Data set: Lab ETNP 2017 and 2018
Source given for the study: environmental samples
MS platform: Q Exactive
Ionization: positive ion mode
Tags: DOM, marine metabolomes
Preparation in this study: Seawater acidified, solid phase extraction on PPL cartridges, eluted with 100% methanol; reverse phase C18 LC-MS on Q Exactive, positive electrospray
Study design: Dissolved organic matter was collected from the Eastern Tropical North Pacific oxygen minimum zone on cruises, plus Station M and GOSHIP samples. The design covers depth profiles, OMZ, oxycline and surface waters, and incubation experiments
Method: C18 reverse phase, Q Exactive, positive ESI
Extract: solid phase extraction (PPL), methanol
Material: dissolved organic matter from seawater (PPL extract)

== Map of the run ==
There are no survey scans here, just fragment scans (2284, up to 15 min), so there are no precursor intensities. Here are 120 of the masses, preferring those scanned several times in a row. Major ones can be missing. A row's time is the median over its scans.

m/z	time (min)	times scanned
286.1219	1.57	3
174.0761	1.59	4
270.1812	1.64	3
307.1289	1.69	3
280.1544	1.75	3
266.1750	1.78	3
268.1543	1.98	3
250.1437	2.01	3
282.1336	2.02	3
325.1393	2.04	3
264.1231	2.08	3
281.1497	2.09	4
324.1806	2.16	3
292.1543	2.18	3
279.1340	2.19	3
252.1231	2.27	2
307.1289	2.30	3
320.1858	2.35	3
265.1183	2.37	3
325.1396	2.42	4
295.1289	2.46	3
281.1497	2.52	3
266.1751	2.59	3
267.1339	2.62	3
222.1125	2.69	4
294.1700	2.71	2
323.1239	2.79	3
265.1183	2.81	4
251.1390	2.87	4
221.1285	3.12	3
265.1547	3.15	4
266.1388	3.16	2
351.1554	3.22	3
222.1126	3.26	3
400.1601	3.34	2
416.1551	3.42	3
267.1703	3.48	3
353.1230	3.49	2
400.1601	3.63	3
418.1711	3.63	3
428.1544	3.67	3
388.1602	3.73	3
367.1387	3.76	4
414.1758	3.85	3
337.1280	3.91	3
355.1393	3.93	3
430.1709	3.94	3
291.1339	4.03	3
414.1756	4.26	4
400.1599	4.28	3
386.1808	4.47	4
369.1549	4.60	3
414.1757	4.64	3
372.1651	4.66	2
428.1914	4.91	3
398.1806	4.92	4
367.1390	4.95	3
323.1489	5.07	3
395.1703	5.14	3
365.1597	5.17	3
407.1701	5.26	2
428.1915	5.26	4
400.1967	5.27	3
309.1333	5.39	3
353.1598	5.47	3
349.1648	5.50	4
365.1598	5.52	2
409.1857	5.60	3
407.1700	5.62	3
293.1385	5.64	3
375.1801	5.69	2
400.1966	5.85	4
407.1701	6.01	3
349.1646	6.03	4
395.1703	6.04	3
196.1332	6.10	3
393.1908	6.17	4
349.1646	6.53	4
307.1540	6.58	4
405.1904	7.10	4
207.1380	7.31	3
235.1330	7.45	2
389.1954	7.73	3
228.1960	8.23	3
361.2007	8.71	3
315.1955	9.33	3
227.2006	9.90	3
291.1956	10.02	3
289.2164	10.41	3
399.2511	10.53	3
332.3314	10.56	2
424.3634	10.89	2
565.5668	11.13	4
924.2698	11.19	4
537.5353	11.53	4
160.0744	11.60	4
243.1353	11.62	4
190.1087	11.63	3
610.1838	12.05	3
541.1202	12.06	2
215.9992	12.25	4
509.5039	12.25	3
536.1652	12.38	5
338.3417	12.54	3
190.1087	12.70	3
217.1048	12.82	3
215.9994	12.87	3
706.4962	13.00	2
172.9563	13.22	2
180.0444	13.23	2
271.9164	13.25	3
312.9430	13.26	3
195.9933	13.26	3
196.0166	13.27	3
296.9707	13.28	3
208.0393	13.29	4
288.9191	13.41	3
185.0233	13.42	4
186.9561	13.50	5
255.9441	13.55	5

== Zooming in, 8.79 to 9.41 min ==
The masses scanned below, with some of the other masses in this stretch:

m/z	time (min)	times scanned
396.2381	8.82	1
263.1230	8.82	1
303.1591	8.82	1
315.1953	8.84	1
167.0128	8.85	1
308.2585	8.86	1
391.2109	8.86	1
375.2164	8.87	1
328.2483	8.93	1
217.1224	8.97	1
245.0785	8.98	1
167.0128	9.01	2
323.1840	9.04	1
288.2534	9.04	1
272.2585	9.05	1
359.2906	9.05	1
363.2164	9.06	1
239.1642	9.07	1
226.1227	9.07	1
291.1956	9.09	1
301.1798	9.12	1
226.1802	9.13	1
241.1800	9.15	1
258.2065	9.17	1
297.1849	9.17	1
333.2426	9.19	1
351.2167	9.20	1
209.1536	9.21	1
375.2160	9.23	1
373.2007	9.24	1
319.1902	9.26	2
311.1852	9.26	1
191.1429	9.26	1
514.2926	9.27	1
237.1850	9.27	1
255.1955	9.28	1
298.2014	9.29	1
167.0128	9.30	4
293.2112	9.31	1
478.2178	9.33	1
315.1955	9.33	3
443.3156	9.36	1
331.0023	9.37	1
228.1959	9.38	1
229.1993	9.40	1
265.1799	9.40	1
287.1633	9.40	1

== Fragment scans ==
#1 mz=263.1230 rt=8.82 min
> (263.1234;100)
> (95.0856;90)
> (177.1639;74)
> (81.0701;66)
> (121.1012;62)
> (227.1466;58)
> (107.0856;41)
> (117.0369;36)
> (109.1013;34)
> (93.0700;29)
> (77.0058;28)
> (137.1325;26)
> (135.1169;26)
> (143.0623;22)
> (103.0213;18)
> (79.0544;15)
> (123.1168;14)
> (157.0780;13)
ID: Best ion formula, uncertain: C13H24ClOS+. Confidence 0.53.
Peaks:
263.1234 C13H24ClOS+ (precursor)
227.1466 C13H23OS+ (HCl lost)
177.1639 C13H21+
157.0780 C9H14Cl+ (C4H10OS lost)
143.0623 C8H12Cl+ (C5H12OS lost)
137.1325 C10H17+ (C3H7ClOS lost)
135.1169 C10H15+
123.1168 C9H15+ (C4H9ClOS lost)
117.0369 C5H9OS+ (C8H15Cl lost)
109.1013 C8H13+ (C5H11ClOS lost)
107.0856 C8H11+
103.0213 C4H7OS+ (C9H17Cl lost)
95.0856 C7H11+ (C6H13ClOS lost)
93.0700 C7H9+
81.0701 C6H9+ (C7H15ClOS lost)
79.0544 C6H7+
77.0058 C2H5OS+ (C11H19Cl lost)

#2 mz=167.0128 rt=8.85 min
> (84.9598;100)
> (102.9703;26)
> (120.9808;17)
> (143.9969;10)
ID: Reads as inorganic or metal-containing ion. Confidence 0.80.

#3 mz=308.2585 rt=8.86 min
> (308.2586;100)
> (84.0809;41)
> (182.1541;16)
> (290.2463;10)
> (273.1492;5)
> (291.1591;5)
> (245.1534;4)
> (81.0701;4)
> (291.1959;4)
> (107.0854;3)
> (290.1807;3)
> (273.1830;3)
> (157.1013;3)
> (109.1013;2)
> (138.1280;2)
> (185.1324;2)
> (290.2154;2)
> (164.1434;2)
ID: Likely formula C19H33NO2 ([M+H]+, ion C19H34NO2+). Confidence 0.85.
Peaks:
308.2586 C19H34NO2+ (precursor)
182.1541 C11H20NO+ (C8H14O lost)
164.1434 C11H18N+ (C8H16O2 lost)
157.1013 C12H13+
138.1280 C9H16N+ (C10H18O2 lost)
109.1013 C8H13+ (C11H21NO2 lost)
107.0854 C8H11+
84.0809 C5H10N+
81.0701 C6H9+

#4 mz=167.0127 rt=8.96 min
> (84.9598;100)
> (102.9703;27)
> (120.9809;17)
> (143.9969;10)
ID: Reads as inorganic or metal-containing ion. Confidence 0.80.

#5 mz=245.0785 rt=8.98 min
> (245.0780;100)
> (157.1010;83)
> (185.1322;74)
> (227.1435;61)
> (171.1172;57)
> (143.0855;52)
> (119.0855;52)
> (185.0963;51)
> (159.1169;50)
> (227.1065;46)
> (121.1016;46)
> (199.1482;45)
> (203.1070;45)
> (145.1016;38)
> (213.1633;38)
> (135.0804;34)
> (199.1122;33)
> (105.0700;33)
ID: Best ion formula, uncertain: C12H14NaO4+. Confidence 0.85.
Peaks:
245.0780 C12H14NaO4+ (precursor)
143.0855 C11H11+ (CH3NaO4 lost)
135.0804 C9H11O+ (C3H3NaO3 lost)
119.0855 C9H11+ (C3H3NaO4 lost)
105.0700 C8H9+ (C4H5NaO4 lost)

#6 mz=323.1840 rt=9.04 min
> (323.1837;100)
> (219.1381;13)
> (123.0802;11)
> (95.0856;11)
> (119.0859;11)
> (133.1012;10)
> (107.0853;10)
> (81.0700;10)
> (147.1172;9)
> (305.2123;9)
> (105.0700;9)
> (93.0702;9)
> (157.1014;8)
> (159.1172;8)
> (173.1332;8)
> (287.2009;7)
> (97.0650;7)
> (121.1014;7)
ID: Likely formula C18H26O5 ([M+H]+, ion C18H27O5+). This scan alone may not settle the call. Confidence 0.73.
Chance of each structure for C18H26O5 [M+H]+:
C=C1COC2OC3OC4(C)CCC5C(C)CCC(C12C)C35OO4, p=0.18
CC=CCC1C(=O)OC2OC3(C)CCC4C(C)CCC1C24OO3, p=0.16
not listed, p=0.66
Peaks:
323.1837 C18H27O5+ (precursor)
219.1381 C14H19O2+ (C4H8O3 lost)
173.1332 C13H17+ (C5H10O5 lost)
159.1172 C12H15+ (C6H12O5 lost)
157.1014 C12H13+ (C6H14O5 lost)
147.1172 C11H15+ (C7H12O5 lost)
123.0802 C8H11O+
119.0859 C9H11+
107.0853 C8H11+
105.0700 C8H9+
97.0650 C6H9O+
95.0856 C7H11+
93.0702 C7H9+
81.0700 C6H9+

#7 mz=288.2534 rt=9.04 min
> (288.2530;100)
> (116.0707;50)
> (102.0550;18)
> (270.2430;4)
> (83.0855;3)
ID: Tentatively 2-(dodecylamino)-3-hydroxybutanoic acid, CCCCCCCCCCCCNC(C(=O)O)C(C)O or a related isomer (C16H33NO3, [M+H]+). Confidence 0.58.
Peaks:
288.2530 C16H34NO3+ (precursor)
270.2430 C16H32NO2+ (H2O lost)
116.0707 C5H10NO2+ (C11H24O lost)
102.0550 C4H8NO2+ (C12H26O lost)
83.0855 C6H11+

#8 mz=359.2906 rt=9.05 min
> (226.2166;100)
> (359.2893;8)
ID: Likely formula C19H38N2O4 ([M+H]+, ion C19H39N2O4+). Confidence 0.82.
Chance of each structure for C19H38N2O4 [M+H]+:
CCCCCCCCCCCC(=O)NCCN(CCO)CCC(=O)O, p=0.19
CCCCCCCCCCCC(=O)NCCN(CCO)C(C)C(=O)O, p=0.06
not listed, p=0.75
Peaks:
359.2893 C19H39N2O4+ (precursor)
226.2166 C14H28NO+ (C5H11NO3 lost)

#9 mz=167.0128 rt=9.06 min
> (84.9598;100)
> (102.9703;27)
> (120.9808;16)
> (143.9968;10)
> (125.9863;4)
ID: Reads as inorganic or metal-containing ion. Confidence 0.80.

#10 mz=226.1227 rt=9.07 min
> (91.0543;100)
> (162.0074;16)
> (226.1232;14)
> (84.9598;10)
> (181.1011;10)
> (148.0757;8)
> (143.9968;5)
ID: Best ion formula, uncertain: C15H16NO+. Confidence 0.82.
Peaks:
226.1232 C15H16NO+ (precursor)
181.1011 C14H13+ (CH3NO lost)
148.0757 C9H10NO+ (C6H6 lost)
91.0543 C7H7+ (C8H9NO lost)

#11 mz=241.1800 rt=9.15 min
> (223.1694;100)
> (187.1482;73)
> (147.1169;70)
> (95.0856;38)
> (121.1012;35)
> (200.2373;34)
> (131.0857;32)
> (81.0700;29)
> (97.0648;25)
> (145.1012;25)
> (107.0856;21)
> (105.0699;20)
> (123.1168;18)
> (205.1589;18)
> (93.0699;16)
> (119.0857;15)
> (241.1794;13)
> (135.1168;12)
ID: A weak lead: FA 14:2;O, C14H24O3, [M+H]+. Confidence 0.51.
Peaks:
241.1794 C14H25O3+ (precursor)
223.1694 C14H23O2+ (H2O lost)
205.1589 C14H21O+ (2 H2O lost)
187.1482 C14H19+ (3 H2O lost)
147.1169 C11H15+
135.1168 C10H15+ (C4H10O3 lost)
131.0857 C10H11+
123.1168 C9H15+ (C5H10O3 lost)
119.0857 C9H11+
107.0856 C8H11+ (C6H14O3 lost)
105.0699 C8H9+
97.0648 C6H9O+ (C8H16O2 lost)
95.0856 C7H11+ (C7H14O3 lost)
93.0699 C7H9+ (C7H16O3 lost)
81.0700 C6H9+ (C8H16O3 lost)

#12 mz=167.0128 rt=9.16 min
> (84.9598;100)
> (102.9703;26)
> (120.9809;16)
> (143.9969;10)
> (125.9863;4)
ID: Reads as inorganic or metal-containing ion. Confidence 0.80.

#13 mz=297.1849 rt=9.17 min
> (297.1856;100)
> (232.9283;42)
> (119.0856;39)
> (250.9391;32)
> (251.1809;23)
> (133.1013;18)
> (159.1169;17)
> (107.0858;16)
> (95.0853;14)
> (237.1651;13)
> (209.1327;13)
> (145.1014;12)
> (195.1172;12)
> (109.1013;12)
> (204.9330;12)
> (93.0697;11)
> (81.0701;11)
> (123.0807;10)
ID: The ion is C20H25O2+. Confidence 0.98.
Peaks:
297.1856 C20H25O2+ (precursor)
209.1327 C16H17+ (C4H8O2 lost)
195.1172 C15H15+ (C5H10O2 lost)
159.1169 C12H15+ (C8H10O2 lost)
123.0807 C8H11O+ (C12H14O lost)
119.0856 C9H11+ (C11H14O2 lost)
109.1013 C8H13+ (C12H12O2 lost)
107.0858 C8H11+ (C12H14O2 lost)
95.0853 C7H11+
93.0697 C7H9+
81.0701 C6H9+

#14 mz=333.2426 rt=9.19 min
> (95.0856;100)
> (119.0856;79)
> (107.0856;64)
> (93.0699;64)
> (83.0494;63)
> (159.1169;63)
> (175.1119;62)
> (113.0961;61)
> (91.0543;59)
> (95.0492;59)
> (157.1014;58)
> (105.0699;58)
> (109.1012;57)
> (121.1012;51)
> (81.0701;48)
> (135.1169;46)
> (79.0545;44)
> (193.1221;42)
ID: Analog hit: Normethandrone | CC1(O)CCC2C3CCC4=CC(=O)CCC4C3CCC21C | [M+H]+ | delta +44.0262 | +C2H4O. Formula C21H32O3, [M+H]+. Treat the relationship as a lead only.
Peaks:
193.1221 C12H17O2+ (C9H16O lost)
175.1119 C12H15O+ (C9H18O2 lost)
159.1169 C12H15+ (C9H18O3 lost)
157.1014 C12H13+ (C9H20O3 lost)
135.1169 C10H15+ (C11H18O3 lost)
119.0856 C9H11+
113.0961 C7H13O+
109.1012 C8H13+
107.0856 C8H11+
105.0699 C8H9+
95.0856 C7H11+
93.0699 C7H9+
91.0543 C7H7+
83.0494 C5H7O+
81.0701 C6H9+
79.0545 C6H7+

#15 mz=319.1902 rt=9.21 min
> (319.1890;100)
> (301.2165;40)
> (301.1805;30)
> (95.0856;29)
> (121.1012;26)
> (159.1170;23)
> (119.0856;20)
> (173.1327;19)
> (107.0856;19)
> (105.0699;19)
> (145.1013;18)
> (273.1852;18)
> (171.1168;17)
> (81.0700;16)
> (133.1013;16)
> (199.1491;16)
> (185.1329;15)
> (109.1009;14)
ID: The ion is C19H27O4+. Confidence 0.99.
Peaks:
319.1890 C19H27O4+ (precursor)
301.1805 C19H25O3+ (H2O lost)
273.1852 C18H25O2+ (CH2O2 lost)
199.1491 C15H19+ (C4H8O4 lost)
185.1329 C14H17+ (C5H10O4 lost)
173.1327 C13H17+ (C6H10O4 lost)
171.1168 C13H15+ (C6H12O4 lost)
159.1170 C12H15+ (C7H12O4 lost)
119.0856 C9H11+
109.1009 C8H13+
107.0856 C8H11+
105.0699 C8H9+
95.0856 C7H11+
81.0700 C6H9+

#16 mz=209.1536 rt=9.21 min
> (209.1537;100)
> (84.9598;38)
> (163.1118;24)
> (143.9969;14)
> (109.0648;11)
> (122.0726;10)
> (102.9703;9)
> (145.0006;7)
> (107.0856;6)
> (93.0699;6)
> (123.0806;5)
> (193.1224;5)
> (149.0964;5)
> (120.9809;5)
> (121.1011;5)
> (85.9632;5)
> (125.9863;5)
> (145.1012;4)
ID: The ion is C13H21O2+. Confidence 1.00.
Chance of each structure for C13H20O2 [M+H]+:
CC(=O)C=CC12OC1(C)CCCC2(C)C, p=0.31
CC1=C2CCCCC(O)C2(C)CCC1=O, p=0.04
not listed, p=0.65
Peaks:
209.1537 C13H21O2+ (precursor)
193.1224 C12H17O2+ (CH4 lost)
163.1118 C11H15O+ (C2H6O lost)
149.0964 C10H13O+ (C3H8O lost)
123.0806 C8H11O+ (C5H10O lost)
122.0726 C8H10O+•
109.0648 C7H9O+ (C6H12O lost)
107.0856 C8H11+ (C5H10O2 lost)
93.0699 C7H9+ (C6H12O2 lost)

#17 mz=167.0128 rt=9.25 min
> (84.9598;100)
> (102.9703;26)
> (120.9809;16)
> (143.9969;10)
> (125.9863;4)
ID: Reads as inorganic or metal-containing ion. Confidence 0.80.

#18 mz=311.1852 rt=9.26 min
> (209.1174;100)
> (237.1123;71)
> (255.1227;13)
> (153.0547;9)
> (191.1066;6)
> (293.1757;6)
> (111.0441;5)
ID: Likely formula C17H26O5 ([M+H]+, ion C17H27O5+). Confidence 0.82.
Peaks:
293.1757 C17H25O4+ (H2O lost)
255.1227 C13H19O5+ (C4H8 lost)
237.1123 C13H17O4+ (C4H10O lost)
209.1174 C12H17O3+ (C5H10O2 lost)
191.1066 C12H15O2+ (C5H12O3 lost)
153.0547 C8H9O3+ (C9H18O2 lost)
111.0441 C6H7O2+

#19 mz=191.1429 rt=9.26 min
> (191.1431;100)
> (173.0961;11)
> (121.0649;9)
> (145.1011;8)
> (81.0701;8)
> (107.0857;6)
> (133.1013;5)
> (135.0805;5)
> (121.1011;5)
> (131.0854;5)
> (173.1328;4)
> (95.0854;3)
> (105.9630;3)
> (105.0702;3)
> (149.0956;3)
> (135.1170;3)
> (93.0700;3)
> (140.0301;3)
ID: The ion is C13H19O+. Confidence 1.00.
Peaks:
191.1431 C13H19O+ (precursor)
173.1328 C13H17+ (H2O lost)
149.0956 C10H13O+ (C3H6 lost)
135.1170 C10H15+ (C3H4O lost)
135.0805 C9H11O+ (C4H8 lost)
131.0854 C10H11+ (C3H8O lost)
121.0649 C8H9O+ (C5H10 lost)
107.0857 C8H11+ (C5H8O lost)
105.0702 C8H9+ (C5H10O lost)
95.0854 C7H11+ (C6H8O lost)
93.0700 C7H9+ (C6H10O lost)
81.0701 C6H9+ (C7H10O lost)

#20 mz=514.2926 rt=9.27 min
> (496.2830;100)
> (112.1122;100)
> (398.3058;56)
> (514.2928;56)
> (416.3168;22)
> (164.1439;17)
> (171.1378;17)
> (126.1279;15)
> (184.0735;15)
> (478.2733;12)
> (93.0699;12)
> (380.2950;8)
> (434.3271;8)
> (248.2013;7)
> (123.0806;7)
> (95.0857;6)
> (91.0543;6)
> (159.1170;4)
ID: A weak lead: LPC 18:5, C26H44NO7P, [M+H]+. This scan alone may not settle the call. Confidence 0.67.
Peaks:
514.2928 C26H45NO7P+ (precursor)
496.2830 C26H43NO6P+ (H2O lost)
478.2733 C26H41NO5P+ (2 H2O lost)
434.3271 C26H44NO4+ (HPO3 lost)
416.3168 C26H42NO3+ (H3PO4 lost)
248.2013 C16H26NO+
184.0735 C5H15NO4P+
171.1378 C10H19O2+
164.1439 C11H18N+
159.1170 C12H15+
126.1279 C8H16N+
123.0806 C8H11O+
112.1122 C7H14N+
95.0857 C7H11+
93.0699 C7H9+
91.0543 C7H7+

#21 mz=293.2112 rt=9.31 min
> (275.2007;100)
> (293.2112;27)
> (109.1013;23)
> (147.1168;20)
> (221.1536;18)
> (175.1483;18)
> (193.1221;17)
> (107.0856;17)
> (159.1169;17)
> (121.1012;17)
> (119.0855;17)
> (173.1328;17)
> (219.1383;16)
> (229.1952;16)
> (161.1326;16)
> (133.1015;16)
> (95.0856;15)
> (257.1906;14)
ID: The ion is C18H29O3+. Confidence 1.00.
Peaks:
293.2112 C18H29O3+ (precursor)
275.2007 C18H27O2+ (H2O lost)
257.1906 C18H25O+ (2 H2O lost)
229.1952 C17H25+ (CH2O2 + H2O lost)
221.1536 C14H21O2+ (C4H8O lost)
219.1383 C14H19O2+ (C4H10O lost)
193.1221 C12H17O2+ (C6H12O lost)
175.1483 C13H19+ (C5H10O3 lost)
173.1328 C13H17+ (C5H12O3 lost)
161.1326 C12H17+ (C6H12O3 lost)
159.1169 C12H15+ (C6H14O3 lost)
147.1168 C11H15+ (C7H14O3 lost)
119.0855 C9H11+ (C9H18O3 lost)
109.1013 C8H13+ (C10H16O3 lost)
107.0856 C8H11+ (C10H18O3 lost)
95.0856 C7H11+ (C11H18O3 lost)

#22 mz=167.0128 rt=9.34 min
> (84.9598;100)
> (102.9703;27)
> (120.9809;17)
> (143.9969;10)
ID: Reads as inorganic or metal-containing ion. Confidence 0.80.

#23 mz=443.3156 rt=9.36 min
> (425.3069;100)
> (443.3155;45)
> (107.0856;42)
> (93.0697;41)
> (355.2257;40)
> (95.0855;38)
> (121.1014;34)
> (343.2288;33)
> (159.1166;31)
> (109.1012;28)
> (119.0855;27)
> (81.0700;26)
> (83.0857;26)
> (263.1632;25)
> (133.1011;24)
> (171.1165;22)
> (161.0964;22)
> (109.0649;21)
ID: The ion is C28H43O4+. Confidence 1.00.
Peaks:
443.3155 C28H43O4+ (precursor)
425.3069 C28H41O3+ (H2O lost)
171.1165 C13H15+
161.0964 C11H13O+
159.1166 C12H15+
119.0855 C9H11+
109.1012 C8H13+
109.0649 C7H9O+
107.0856 C8H11+
95.0855 C7H11+
93.0697 C7H9+
83.0857 C6H11+
81.0700 C6H9+

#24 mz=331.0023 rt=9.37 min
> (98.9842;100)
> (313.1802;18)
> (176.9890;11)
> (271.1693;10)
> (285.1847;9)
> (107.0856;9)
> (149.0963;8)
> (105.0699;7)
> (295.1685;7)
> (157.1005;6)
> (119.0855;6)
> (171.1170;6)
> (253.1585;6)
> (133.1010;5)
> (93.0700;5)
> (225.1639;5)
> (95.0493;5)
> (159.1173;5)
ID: By mass alone: 119.0855 C9H11+, 107.0856 C8H11+, 105.0699 C8H9+, 93.0700 C7H9+.

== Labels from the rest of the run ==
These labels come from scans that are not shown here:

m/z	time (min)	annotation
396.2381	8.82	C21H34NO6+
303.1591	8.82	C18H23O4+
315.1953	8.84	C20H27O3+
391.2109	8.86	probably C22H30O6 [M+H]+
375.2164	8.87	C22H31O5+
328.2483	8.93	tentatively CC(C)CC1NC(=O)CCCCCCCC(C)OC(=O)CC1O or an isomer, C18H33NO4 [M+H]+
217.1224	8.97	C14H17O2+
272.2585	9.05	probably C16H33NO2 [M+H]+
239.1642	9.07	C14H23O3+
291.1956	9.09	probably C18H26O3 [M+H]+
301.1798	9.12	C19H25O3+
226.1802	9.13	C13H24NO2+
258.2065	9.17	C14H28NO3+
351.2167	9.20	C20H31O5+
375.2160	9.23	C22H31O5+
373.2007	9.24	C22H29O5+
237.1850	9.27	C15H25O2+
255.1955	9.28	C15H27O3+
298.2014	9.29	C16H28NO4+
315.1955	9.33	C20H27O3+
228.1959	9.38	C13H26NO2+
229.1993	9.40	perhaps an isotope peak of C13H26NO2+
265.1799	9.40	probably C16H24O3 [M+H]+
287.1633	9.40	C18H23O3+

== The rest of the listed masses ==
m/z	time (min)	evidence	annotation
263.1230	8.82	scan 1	tentatively C13H24ClOS+
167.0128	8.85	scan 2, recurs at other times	probably an inorganic or metal-containing ion (perhaps background, or a peak's tail)
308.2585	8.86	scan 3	probably C19H33NO2 [M+H]+
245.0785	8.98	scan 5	tentatively C12H14NaO4+
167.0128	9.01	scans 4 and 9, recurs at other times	probably an inorganic or metal-containing ion (perhaps background, or a peak's tail)
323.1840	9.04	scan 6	probably C18H26O5 [M+H]+
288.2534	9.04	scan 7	tentatively 2-(dodecylamino)-3-hydroxybutanoic acid or an isomer, C16H33NO3 [M+H]+
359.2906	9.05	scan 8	probably C19H38N2O4 [M+H]+
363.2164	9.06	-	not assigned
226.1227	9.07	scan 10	tentatively C15H16NO+
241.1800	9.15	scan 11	tentatively FA 14:2;O, C14H24O3 [M+H]+
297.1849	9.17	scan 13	C20H25O2+
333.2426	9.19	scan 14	probably C21H32O3 [M+H]+
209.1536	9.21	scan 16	C13H21O2+
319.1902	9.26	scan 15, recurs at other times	C19H27O4+ (perhaps background, or a peak's tail)
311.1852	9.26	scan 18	probably C17H26O5 [M+H]+
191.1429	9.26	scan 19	C13H19O+
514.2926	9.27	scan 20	tentatively LPC 18:5, C26H44NO7P [M+H]+
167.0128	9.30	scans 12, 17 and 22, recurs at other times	probably an inorganic or metal-containing ion (perhaps background, or a peak's tail)
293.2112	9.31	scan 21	C18H29O3+
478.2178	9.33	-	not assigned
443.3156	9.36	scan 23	C28H43O4+
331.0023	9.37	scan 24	not assigned